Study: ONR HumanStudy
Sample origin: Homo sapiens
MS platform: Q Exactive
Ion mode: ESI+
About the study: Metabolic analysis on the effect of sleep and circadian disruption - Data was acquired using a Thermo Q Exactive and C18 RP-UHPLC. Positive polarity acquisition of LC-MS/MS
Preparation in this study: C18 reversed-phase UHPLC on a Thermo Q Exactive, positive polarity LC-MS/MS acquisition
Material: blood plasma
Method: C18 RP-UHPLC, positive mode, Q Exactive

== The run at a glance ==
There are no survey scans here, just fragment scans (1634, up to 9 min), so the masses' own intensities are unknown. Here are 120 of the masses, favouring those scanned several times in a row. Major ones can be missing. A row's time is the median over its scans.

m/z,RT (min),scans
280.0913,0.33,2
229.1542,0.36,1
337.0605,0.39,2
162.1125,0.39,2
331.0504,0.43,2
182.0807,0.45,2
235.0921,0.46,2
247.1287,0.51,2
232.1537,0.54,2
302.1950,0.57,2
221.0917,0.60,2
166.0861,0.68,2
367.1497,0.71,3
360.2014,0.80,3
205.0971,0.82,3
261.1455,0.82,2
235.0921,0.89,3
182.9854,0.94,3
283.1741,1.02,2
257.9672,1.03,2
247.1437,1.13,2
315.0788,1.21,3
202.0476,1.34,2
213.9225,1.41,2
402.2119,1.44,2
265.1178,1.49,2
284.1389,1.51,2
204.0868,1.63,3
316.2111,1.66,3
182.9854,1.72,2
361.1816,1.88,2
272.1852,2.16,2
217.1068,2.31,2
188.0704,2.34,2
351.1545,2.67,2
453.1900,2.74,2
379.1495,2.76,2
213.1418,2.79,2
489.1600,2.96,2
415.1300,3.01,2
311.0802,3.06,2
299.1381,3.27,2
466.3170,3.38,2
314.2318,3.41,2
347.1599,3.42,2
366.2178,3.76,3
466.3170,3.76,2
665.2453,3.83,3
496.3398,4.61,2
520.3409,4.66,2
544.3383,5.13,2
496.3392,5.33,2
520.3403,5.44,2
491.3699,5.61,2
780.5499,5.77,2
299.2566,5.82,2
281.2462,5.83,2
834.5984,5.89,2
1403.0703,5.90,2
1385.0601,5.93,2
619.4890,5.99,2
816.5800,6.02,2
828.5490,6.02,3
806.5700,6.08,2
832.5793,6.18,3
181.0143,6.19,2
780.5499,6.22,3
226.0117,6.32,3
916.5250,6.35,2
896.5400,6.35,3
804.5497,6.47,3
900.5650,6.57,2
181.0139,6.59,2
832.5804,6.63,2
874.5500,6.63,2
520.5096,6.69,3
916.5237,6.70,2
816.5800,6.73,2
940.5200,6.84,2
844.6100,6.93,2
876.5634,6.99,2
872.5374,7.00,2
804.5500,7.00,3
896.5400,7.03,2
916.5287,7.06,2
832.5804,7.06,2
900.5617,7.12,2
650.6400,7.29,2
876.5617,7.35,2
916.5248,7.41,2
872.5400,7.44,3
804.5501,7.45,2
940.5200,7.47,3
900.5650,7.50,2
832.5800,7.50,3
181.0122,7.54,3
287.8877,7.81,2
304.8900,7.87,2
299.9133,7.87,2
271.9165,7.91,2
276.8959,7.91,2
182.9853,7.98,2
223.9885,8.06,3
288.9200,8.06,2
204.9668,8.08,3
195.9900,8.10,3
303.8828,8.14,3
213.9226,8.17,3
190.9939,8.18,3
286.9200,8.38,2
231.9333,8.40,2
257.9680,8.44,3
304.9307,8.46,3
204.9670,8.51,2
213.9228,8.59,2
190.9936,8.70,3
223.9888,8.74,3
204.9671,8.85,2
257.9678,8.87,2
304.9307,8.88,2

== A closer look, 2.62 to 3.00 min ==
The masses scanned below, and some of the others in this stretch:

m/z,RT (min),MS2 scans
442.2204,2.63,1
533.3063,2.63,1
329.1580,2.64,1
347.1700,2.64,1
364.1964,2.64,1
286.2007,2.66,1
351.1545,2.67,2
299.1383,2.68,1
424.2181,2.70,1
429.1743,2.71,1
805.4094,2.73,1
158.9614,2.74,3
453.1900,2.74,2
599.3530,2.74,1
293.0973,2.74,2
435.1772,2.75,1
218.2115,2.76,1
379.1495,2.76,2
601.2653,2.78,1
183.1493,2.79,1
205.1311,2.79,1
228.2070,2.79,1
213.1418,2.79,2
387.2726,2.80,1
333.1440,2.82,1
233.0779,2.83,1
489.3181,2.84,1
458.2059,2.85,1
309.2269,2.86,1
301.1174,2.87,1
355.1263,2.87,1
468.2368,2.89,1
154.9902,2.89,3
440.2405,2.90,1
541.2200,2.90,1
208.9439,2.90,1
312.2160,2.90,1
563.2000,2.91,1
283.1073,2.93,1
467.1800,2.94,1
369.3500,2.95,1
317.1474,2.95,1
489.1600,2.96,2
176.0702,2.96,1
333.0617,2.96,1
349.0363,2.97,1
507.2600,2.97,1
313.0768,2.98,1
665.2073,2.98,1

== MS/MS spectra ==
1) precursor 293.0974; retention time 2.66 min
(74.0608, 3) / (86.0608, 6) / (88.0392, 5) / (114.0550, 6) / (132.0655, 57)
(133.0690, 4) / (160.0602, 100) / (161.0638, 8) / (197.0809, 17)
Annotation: C10H16N2O8, seen as [M+H]+. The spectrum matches EDTA, O=C(O)CN(CCN(CC(=O)O)CC(=O)O)CC(=O)O (MSI level 2).
Peak assignments: 86.0608 C4H8NO+ | 88.0392 C3H6NO2+ | 114.0550 C5H8NO2+ | 132.0655 C5H10NO3+ | 160.0602 C6H10NO4+

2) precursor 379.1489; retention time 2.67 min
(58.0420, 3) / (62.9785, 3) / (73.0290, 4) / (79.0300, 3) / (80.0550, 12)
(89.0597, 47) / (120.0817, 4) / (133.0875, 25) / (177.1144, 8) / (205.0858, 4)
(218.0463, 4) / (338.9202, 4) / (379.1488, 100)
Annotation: Best ion formula, uncertain: C18H23N2O7+. Another ion of the same compound would help confirm this.
Peak assignments: 73.0290 C3H5O2+ | 79.0300 C4H3N2+ | 89.0597 C4H9O2+ | 120.0817 C8H10N+ | 133.0875 C9H11N+• | 177.1144 C11H15NO+• | 205.0858 C12H13O3+ | 379.1488 C18H23N2O7+ (precursor)

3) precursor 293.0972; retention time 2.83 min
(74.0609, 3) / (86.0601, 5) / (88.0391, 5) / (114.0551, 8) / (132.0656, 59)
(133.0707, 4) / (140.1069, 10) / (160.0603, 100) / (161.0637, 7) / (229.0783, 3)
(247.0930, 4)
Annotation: C10H16N2O8, seen as [M+H]+. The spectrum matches EDTA, O=C(O)CN(CCN(CC(=O)O)CC(=O)O)CC(=O)O (MSI level 2).
Peak assignments: 74.0609 C3H8NO+ | 86.0601 C4H8NO+ | 88.0391 C3H6NO2+ | 114.0551 C5H8NO2+ | 132.0656 C5H10NO3+ | 160.0603 C6H10NO4+ | 247.0930 C9H15N2O6+ (CH2O2 lost)

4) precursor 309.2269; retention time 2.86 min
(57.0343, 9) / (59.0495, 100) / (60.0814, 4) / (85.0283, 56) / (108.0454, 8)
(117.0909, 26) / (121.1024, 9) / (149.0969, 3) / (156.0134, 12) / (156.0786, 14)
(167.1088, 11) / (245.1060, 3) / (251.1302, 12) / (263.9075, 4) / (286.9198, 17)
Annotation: [M+H]+ of C15H32O6; best candidate, uncertain: PPG (5), CC(O)COC(C)COC(C)COC(C)COC(C)CO.
Peak assignments: 57.0343 C3H5O+ | 59.0495 C3H7O+ | 85.0283 C4H5O2+ | 117.0909 C6H13O2+
Ranked candidates for C15H32O6 [M+H]+: PPG (5), CC(O)COC(C)COC(C)COC(C)COC(C)CO: 59% | CC(O)COCC(C)OC(C)COCC(C)OC(C)CO: 3% | not listed: 38%

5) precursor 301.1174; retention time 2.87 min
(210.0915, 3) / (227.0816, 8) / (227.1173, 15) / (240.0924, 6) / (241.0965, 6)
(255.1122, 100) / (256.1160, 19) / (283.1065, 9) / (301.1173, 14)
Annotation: Ion C16H17N2O4+, likely [M+H]+ of C16H16N2O4; structure open.
Peak assignments: 227.0816 C13H11N2O2+ (C3H6O2 lost) | 227.1173 C14H15N2O+ (C2H2O3 lost) | 241.0965 C14H13N2O2+ (C2H4O2 lost) | 255.1122 C15H15N2O2+ (CH2O2 lost) | 283.1065 C16H15N2O3+ (H2O lost) | 301.1173 C16H17N2O4+ (precursor)
Ranked candidates for C16H16N2O4 [M+H]+: C=CC1=C(C)C(=CC2=C(C)C(=CCC(=O)O)C(=O)N2)NC1=O (in silico): 5% | C=CC1=C(C)C(=O)NC1=CC1=C(C)C(=CCC(=O)O)C(=O)N1 (in silico): 5% | not listed: 90%

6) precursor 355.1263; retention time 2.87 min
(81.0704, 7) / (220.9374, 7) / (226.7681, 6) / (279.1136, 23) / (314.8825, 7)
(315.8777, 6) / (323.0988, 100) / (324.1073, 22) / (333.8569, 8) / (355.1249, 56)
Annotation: Ion C17H20N2NaO5+, likely [M+Na]+ of C17H20N2O5; structure open.
Peak assignments: 81.0704 C6H9+ | 279.1136 C17H15N2O2+ | 323.0988 C16H16N2NaO4+ (CH4O lost) | 324.1073 C16H17N2NaO4+• | 355.1249 C17H20N2NaO5+ (precursor)

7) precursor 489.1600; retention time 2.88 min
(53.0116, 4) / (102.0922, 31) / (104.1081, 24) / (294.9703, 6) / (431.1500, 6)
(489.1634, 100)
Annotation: By mass alone: 104.1081 C5H14NO+, 102.0922 C5H12NO+. Often a marker: 104.1081 (choline); isomers are possible. Formula: undetermined. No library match.

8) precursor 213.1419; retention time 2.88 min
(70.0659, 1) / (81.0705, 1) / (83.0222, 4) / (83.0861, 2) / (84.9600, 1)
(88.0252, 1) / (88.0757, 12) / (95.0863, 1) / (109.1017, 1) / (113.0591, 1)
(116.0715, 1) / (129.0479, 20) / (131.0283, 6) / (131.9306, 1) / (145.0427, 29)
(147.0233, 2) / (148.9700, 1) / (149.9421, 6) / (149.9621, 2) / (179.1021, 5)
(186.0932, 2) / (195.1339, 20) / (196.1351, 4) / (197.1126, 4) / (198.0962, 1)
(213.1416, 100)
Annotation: By mass alone: 83.0861 C6H11+. Formula: undetermined. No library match.

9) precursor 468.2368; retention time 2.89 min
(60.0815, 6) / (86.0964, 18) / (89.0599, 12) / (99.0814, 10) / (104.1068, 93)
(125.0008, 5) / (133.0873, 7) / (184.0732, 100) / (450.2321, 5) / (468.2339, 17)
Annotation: A weak lead: LPC 12:2;O2, C20H38NO9P, [M+H]+.
Peak assignments: 60.0815 C3H10N+ | 86.0964 C5H12N+ | 89.0599 C4H9O2+ | 99.0814 C6H11O+ | 104.1068 C5H14NO+ | 125.0008 C2H6O4P+ | 184.0732 C5H15NO4P+ | 468.2339 C20H39NO9P+ (precursor)

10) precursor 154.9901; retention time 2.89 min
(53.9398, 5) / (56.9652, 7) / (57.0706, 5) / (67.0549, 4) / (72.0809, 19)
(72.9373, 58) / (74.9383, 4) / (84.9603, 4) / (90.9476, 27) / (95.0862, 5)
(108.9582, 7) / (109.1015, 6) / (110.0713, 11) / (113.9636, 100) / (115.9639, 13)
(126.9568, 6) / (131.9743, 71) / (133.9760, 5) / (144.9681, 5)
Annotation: Reads as inorganic or metal-containing ion.

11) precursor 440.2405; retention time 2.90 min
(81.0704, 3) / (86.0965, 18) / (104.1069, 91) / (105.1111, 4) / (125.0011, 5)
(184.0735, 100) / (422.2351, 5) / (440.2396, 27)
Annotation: A weak lead: PC 11:0, C19H38NO8P, [M+H]+.
Peak assignments: 86.0965 C5H12N+ | 104.1069 C5H14NO+ | 184.0735 C5H15NO4P+ | 440.2396 C19H39NO8P+ (precursor)

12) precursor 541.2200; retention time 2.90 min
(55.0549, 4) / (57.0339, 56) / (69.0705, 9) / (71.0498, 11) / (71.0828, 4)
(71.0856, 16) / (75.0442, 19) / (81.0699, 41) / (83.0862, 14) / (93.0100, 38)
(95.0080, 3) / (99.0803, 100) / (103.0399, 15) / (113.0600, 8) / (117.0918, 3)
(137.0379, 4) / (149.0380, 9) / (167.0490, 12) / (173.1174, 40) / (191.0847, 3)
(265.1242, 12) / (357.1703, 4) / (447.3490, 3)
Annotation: By mass alone: 83.0862 C6H11+, 81.0699 C6H9+, 75.0442 C3H7O2+, 71.0856 C5H11+, 71.0498 C4H7O+, 69.0705 C5H9+, 57.0339 C3H5O+. Formula: undetermined. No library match.

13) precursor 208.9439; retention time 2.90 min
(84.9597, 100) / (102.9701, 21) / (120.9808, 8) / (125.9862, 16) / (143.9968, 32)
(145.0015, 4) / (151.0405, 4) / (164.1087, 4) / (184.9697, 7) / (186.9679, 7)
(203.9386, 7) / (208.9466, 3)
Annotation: Reads as inorganic or metal-containing ion.

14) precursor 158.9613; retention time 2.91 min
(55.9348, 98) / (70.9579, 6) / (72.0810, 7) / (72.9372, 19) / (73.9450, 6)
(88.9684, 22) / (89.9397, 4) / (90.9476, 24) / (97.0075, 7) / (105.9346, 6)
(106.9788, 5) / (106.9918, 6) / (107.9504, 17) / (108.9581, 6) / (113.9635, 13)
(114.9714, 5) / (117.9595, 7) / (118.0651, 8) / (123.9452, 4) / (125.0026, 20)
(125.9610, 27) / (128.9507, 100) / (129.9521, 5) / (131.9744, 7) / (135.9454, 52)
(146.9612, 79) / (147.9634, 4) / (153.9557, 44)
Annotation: Reads as salt cluster ion.

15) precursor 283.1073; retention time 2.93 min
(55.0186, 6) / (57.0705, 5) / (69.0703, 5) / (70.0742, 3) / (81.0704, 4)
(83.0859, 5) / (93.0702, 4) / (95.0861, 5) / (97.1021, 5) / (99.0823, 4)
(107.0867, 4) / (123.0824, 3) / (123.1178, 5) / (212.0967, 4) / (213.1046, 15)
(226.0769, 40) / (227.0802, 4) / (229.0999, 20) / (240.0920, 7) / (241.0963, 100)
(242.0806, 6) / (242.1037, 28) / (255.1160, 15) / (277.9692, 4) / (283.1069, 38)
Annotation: Elutes with scan 5, and together they fit one molecule, C16H16N2O4, as [M+H]+ there and [M+H-H2O]+ here. That would make the ion C16H15N2O3+.
Peak assignments: 55.0186 C3H3O+ | 57.0705 C4H9+ | 69.0703 C5H9+ | 241.0963 C14H13N2O2+ (C2H2O lost) | 242.0806 C14H12NO3+ (C2H3N lost) | 242.1037 C14H14N2O2+• | 283.1069 C16H15N2O3+ (precursor)

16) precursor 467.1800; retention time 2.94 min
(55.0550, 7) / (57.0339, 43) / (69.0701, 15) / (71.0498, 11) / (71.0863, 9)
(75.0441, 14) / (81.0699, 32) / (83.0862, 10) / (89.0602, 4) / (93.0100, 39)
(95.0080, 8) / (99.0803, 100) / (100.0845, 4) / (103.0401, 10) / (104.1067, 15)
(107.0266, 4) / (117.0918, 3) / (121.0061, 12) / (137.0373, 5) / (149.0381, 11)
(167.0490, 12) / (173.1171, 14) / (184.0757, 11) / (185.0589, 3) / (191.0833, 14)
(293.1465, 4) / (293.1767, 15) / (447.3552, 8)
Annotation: By mass alone: 104.1067 C5H14NO+, 83.0862 C6H11+, 81.0699 C6H9+, 75.0441 C3H7O2+, 71.0863 C5H11+, 71.0498 C4H7O+, 69.0701 C5H9+, 57.0339 C3H5O+, 55.0550 C4H7+. Formula: undetermined. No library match.

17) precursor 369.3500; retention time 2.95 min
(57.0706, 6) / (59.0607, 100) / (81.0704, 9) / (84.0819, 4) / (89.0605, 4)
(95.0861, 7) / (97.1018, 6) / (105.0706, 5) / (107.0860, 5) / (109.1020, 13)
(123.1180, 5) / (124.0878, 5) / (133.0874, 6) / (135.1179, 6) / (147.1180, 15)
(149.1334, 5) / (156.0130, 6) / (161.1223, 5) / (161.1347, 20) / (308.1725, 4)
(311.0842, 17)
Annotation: The ion is C27H45+. This scan alone may not settle the call. Much of the strong signal is not assigned to this ion.

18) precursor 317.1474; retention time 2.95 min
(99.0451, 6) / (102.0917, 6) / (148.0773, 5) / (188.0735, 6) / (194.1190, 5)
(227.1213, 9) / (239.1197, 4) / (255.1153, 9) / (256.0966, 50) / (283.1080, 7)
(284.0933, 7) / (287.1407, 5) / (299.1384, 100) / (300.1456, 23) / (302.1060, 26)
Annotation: Best ion formula, uncertain: C17H21N2O4+.
Peak assignments: 99.0451 C5H7O2+ | 102.0917 C5H12NO+ | 256.0966 C15H14NO3+ (C2H7NO lost) | 283.1080 C16H15N2O3+ | 287.1407 C16H19N2O3+ (CH2O lost) | 299.1384 C17H19N2O3+ (H2O lost) | 300.1456 C17H20N2O3+•

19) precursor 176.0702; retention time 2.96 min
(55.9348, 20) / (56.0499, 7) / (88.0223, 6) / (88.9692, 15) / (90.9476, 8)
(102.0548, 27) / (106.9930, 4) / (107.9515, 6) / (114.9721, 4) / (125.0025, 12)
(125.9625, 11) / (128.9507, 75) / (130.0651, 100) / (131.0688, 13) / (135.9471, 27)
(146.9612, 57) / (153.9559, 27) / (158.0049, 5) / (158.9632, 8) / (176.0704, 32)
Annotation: Likely Indole-3-acetic acid, O=C(O)Cc1c[nH]c2ccccc12 (C10H9NO2, [M+H]+). Much of the strong signal is not assigned to this ion.

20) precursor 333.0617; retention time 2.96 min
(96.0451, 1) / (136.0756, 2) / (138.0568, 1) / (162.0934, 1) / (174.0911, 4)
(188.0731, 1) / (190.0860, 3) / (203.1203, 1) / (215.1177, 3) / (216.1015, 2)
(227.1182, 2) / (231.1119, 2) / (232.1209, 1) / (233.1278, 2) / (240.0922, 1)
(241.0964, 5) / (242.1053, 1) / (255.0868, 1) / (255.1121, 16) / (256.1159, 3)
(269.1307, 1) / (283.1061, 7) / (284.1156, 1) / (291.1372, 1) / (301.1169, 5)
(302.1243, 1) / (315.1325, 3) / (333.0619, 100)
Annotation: The ion is C12H14N4NaO4S+. Another ion of the same compound would help confirm this.

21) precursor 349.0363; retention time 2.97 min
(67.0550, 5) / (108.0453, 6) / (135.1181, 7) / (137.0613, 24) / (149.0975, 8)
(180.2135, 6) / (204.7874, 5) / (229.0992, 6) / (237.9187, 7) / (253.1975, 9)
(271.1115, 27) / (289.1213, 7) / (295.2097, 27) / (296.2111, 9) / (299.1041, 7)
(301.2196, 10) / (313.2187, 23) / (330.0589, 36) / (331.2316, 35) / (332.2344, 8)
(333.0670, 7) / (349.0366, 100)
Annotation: Best ion formula, uncertain: C12H14KN4O4S+. This scan alone may not settle the call. Much of the strong signal is not assigned to this ion.

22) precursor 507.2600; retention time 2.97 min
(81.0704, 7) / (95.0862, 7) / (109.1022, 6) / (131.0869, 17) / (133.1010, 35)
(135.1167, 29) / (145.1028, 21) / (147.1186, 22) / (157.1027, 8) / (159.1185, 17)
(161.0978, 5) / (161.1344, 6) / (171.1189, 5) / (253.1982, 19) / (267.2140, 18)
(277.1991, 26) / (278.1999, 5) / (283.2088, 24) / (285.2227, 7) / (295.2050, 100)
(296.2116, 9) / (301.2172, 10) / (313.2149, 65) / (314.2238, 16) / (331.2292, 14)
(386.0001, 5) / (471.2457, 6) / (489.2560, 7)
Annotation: Best ion formula, uncertain: C27H39O9+. This scan alone may not settle the call.
Peak assignments: 81.0704 C6H9+ | 95.0862 C7H11+ | 109.1022 C8H13+ | 133.1010 C10H13+ | 135.1167 C10H15+ | 277.1991 C14H29O5+ | 285.2227 C20H29O+ | 295.2050 C21H27O+ | 301.2172 C20H29O2+ | 313.2149 C21H29O2+ | 314.2238 C21H30O2+•
Ranked candidates: Cortolone-3-glucuronide, CC12CC(OC3OC(C(=O)O)C(O)C(O)C3O)CCC1CCC1C2C(=O)CC2(C)C1CCC2(O)C(O)CO as [M+H-2H2O]+: 15% | CC12CCC(OC3OC(C(=O)O)C(O)C(O)C3O)CC1CCC1C2C(O)CC2(C)C1CCC2(O)C(=O)CO as [M+H-2H2O]+: 9% | CC12CC(=O)C3C(CCC4CC(OC5OC(C(=O)O)C(O)C(O)C5O)CCC43C)C1CCC2C(=O)CO as [M+H-H2O]+: 5% | CC12CC(=O)C3C(CCC4CC(O)CCC43C)C1CCC2C(=O)COC1OC(C(=O)O)C(O)C(O)C1O as [M+H-H2O]+: 4% | not listed: 67%

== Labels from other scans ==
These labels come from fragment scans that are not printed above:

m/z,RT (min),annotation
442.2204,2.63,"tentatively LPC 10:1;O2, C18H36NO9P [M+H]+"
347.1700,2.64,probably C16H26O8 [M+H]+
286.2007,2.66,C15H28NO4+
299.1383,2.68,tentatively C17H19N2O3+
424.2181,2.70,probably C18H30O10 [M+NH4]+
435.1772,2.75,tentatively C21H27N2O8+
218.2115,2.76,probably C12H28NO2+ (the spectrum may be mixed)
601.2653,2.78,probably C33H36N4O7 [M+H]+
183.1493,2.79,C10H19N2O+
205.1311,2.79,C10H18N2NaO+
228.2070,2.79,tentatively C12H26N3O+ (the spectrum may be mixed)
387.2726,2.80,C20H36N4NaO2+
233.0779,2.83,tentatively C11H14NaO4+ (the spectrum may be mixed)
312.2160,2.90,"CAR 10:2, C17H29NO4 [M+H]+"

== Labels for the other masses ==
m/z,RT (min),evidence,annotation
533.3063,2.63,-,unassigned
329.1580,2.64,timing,probably [M+H-H2O]+ of the molecule that gives 347.1700 (C16H26O8)
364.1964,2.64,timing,probably [M+NH4]+ of the molecule that gives 347.1700 (C16H26O8)
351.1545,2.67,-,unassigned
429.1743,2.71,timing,probably [M+Na]+ of the molecule that gives 424.2181 (C18H30O10)
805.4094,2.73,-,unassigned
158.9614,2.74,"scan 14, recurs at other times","probably a salt cluster ion (perhaps background, or a peak's tail)"
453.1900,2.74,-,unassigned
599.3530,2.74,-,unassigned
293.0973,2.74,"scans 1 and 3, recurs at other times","putatively EDTA, C10H16N2O8 [M+H]+, usually a lab contaminant (perhaps background, or a peak's tail)"
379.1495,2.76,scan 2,tentatively C18H23N2O7+
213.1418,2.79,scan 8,unassigned
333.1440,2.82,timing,probably [M+H]+ of the molecule that gives 355.1263 (C17H20N2O5)
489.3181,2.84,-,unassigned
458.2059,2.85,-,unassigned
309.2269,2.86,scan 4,"tentatively PPG (5), C15H32O6 [M+H]+, usually a lab contaminant"
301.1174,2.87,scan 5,probably C16H16N2O4 [M+H]+
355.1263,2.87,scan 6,probably C17H20N2O5 [M+Na]+
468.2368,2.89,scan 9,"tentatively LPC 12:2;O2, C20H38NO9P [M+H]+"
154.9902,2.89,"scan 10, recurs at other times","probably an inorganic or metal-containing ion (perhaps background, or a peak's tail)"
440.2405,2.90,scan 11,"tentatively PC 11:0, C19H38NO8P [M+H]+"
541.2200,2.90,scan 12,unassigned
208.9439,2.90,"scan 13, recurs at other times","probably an inorganic or metal-containing ion (perhaps background, or a peak's tail)"
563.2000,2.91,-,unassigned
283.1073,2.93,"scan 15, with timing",probably [M+H-H2O]+ of the molecule that gives 301.1174 (C16H16N2O4)
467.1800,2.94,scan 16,unassigned
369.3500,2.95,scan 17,probably C27H45+ (the spectrum may be mixed)
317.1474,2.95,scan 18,tentatively C17H21N2O4+
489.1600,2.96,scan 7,unassigned
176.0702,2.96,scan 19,"likely Indole-3-acetic acid, C10H9NO2 [M+H]+ (the spectrum may be mixed)"
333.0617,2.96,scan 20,probably C12H14N4NaO4S+
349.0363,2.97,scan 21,tentatively C12H14KN4O4S+ (the spectrum may be mixed)
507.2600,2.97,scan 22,tentatively C27H39O9+
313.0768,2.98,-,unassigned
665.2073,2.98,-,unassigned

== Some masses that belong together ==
- At 2.64 min, 3 masses probably come from one molecule, C16H26O8: 347.1700 [M+H]+, 364.1964 [M+NH4]+ and 329.1580 [M+H-H2O]+.
- At 2.70 min, 2 masses probably come from one molecule, C18H30O10: 424.2181 [M+NH4]+ and 429.1743 [M+Na]+.
- At 2.87 min, 2 masses probably come from one molecule, C16H16N2O4: 301.1174 [M+H]+ and 283.1073 [M+H-H2O]+.
- At 2.87 min, 2 masses probably come from one molecule, C17H20N2O5: 355.1263 [M+Na]+ and 333.1440 [M+H]+.